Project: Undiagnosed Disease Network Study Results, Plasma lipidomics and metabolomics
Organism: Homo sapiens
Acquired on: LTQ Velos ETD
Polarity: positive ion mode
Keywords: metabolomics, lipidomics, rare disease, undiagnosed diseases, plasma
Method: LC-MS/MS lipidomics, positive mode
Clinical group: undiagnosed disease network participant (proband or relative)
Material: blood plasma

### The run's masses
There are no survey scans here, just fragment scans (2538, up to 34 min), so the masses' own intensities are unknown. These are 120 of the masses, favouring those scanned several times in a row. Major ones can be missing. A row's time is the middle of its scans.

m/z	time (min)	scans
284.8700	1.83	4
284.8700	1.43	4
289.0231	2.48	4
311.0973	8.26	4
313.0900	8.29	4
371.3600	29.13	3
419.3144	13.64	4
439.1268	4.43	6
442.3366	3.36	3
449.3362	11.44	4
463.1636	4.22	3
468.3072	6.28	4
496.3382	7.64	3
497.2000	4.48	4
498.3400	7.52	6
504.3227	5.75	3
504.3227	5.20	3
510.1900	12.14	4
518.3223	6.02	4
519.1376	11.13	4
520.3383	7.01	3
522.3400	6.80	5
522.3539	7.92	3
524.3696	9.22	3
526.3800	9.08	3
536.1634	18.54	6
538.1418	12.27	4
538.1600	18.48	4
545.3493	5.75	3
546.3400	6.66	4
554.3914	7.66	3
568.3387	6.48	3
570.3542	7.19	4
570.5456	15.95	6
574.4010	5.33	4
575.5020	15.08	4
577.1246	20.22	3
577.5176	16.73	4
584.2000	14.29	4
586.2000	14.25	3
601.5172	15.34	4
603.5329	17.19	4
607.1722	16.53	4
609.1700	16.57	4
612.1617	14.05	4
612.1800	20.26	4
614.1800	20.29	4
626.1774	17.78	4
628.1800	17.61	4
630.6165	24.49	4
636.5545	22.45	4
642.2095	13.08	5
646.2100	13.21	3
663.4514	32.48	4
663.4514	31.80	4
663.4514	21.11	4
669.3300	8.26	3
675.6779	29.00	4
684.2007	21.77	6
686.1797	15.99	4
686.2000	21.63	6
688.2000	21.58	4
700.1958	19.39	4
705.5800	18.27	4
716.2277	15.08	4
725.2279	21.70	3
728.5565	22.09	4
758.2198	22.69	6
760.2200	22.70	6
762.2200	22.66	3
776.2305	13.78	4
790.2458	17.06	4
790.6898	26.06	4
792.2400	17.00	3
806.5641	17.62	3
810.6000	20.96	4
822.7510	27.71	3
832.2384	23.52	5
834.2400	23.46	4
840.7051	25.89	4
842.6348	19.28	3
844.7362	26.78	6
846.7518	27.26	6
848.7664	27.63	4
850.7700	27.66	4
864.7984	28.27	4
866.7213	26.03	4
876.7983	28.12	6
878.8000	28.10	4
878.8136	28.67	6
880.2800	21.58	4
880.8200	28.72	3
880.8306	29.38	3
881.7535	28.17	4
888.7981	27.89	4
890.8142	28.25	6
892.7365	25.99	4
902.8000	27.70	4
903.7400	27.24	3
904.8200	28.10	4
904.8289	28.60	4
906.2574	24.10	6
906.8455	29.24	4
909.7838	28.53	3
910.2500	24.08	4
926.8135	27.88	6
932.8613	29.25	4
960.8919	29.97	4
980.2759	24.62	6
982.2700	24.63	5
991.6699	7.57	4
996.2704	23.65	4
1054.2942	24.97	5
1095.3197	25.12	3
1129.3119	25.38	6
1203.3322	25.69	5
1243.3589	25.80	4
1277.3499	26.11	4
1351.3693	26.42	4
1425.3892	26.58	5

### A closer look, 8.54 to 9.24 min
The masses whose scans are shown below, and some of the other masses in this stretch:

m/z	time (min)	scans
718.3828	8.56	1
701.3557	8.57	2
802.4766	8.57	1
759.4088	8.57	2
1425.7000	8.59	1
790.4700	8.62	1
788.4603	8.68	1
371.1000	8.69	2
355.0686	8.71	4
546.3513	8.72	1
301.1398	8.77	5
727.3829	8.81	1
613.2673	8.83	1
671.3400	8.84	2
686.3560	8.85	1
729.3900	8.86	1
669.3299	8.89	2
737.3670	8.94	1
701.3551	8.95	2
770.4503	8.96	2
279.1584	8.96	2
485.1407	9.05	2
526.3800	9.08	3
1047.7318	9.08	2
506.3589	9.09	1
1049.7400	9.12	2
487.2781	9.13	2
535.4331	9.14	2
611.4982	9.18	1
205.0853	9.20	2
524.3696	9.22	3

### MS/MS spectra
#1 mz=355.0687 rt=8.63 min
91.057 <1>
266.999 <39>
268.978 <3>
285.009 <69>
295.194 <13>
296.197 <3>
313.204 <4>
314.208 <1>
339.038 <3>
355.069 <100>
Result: Reads as siloxane background ion.

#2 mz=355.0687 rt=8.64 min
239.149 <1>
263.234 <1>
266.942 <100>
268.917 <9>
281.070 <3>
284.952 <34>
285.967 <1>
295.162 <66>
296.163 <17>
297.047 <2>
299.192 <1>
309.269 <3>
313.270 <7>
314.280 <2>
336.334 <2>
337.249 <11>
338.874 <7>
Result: Reads as inorganic or metal-containing ion. This scan alone may not settle the call.

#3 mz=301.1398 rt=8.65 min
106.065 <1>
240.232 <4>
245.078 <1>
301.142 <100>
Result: Composition C16H22NaO4+; not identified further. Another ion of the same compound would help confirm this.

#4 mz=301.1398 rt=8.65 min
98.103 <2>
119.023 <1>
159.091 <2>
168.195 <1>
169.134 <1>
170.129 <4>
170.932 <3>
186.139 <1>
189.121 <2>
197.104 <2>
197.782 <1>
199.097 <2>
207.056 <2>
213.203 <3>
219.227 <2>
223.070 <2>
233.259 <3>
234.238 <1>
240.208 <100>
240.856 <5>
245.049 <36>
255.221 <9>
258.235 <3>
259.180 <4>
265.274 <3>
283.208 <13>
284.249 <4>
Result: Composition C16H22NaO4+; not identified further. Another ion of the same compound would help confirm this.

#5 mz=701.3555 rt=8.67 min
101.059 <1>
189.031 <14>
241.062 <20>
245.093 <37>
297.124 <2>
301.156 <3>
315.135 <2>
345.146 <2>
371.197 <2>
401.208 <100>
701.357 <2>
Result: Tentative composition C35H59O10P2+.
Fragment ions: 189.031 C7H10O4P+; 241.062 C11H14O4P+; 245.093 C11H18O4P+; 401.208 C20H34O6P+; 701.357 C35H59O10P2+ (precursor)

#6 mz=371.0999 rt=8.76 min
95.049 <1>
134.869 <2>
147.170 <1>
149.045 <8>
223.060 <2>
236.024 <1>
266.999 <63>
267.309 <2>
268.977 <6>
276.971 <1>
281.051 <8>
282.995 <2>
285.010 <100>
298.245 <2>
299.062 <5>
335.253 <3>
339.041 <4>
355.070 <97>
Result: Reads as siloxane background ion. This scan alone may not settle the call.

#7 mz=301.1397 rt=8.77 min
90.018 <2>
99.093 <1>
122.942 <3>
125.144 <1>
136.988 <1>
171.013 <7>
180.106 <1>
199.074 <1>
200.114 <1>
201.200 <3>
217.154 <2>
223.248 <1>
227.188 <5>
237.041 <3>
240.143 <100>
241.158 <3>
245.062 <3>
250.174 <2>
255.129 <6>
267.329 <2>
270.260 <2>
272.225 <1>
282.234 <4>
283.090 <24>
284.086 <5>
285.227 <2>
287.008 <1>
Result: Composition C16H22NaO4+; not identified further. Another ion of the same compound would help confirm this.

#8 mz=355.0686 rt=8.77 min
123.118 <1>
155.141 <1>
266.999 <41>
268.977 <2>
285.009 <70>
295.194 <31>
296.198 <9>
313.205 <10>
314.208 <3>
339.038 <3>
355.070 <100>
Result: Reads as siloxane background ion.

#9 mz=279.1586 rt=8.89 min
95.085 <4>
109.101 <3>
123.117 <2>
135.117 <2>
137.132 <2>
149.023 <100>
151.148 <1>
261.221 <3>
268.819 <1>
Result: [M+H]+ of C16H22O4; a weak lead is Dibutyl phthalate, CCCCOC(=O)c1ccccc1C(=O)OCCCC or something close to it. Class: Benzene and substituted derivatives.
Fragment ions: 95.085 C7H11+; 149.023 C8H5O3+

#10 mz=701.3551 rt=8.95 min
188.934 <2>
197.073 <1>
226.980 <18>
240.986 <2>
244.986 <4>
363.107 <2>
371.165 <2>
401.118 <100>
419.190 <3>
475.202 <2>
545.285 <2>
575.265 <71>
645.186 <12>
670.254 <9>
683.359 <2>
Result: Tentative composition C35H59O10P2+. This scan alone may not settle the call. Much of the strong signal is not assigned to this ion.

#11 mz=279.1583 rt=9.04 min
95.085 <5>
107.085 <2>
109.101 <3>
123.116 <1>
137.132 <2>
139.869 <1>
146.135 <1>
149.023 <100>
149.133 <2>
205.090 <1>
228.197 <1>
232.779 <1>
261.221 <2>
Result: [M+H]+ of C16H22O4; a weak lead is Dibutyl phthalate, CCCCOC(=O)c1ccccc1C(=O)OCCCC or something close to it. Class: Benzene and substituted derivatives.
Fragment ions: 95.085 C7H11+; 149.023 C8H5O3+

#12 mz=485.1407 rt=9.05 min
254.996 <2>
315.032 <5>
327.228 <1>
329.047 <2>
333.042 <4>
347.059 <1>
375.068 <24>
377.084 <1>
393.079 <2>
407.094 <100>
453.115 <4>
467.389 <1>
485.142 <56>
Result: Precursor loses C6H6 to 407.094. Ranked ion formulas (unconfirmed): C21H29N2O7S2+ 0.08. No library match.

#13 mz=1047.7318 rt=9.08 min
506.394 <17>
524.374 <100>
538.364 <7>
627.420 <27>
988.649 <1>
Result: Tentative composition C52H109N2O14P2+. Another ion of the same compound would help confirm this. Much of the strong signal is not assigned to this ion.

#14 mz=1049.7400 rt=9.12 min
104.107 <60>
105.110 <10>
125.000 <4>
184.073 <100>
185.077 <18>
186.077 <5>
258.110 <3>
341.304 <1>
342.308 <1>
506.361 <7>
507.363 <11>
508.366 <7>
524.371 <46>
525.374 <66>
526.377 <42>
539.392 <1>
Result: Composition C52H109N2O14P2+; not identified further. What was isolated is the M+2 isotope of that ion.

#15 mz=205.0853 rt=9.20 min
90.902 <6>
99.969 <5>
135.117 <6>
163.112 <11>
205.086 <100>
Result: Tentative composition C12H13O3+.

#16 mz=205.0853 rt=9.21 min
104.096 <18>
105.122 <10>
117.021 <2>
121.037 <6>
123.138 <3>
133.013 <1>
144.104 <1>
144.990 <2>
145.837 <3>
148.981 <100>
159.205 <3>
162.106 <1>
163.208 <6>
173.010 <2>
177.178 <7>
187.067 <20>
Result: Tentative composition C12H13O3+. This scan alone may not settle the call. Much of the strong signal is not assigned to this ion.

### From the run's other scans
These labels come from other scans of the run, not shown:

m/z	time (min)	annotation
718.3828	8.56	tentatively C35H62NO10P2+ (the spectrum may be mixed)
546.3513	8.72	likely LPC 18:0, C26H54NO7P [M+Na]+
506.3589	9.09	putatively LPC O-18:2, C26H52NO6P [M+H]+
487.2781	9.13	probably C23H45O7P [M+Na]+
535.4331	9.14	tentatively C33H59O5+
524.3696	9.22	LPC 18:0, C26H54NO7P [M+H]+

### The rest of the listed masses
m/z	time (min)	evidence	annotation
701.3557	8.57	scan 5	tentatively C35H59O10P2+
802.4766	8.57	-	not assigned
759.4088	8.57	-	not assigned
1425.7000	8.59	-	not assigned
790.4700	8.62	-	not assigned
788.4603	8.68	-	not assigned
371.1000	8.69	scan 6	probably a siloxane background ion
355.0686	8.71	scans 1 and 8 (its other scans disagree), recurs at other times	probably a siloxane background ion (perhaps background, or a peak's tail)
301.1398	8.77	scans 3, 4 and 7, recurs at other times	probably C16H22NaO4+ (perhaps background, or a peak's tail)
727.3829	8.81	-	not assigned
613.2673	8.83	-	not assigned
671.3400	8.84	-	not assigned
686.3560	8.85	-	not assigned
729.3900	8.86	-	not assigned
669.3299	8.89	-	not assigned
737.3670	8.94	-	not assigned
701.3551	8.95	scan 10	tentatively C35H59O10P2+ (the spectrum may be mixed)
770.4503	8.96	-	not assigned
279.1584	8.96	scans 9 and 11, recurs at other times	tentatively Dibutyl phthalate or an isomer, C16H22O4 [M+H]+, usually a lab contaminant (perhaps background, or a peak's tail)
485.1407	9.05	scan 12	not assigned
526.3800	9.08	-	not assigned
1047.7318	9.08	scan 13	tentatively C52H109N2O14P2+ (the spectrum may be mixed)
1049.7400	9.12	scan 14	perhaps an isotope peak of C52H109N2O14P2+
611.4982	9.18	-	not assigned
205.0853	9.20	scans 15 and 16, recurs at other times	tentatively C12H13O3+ (perhaps background, or a peak's tail)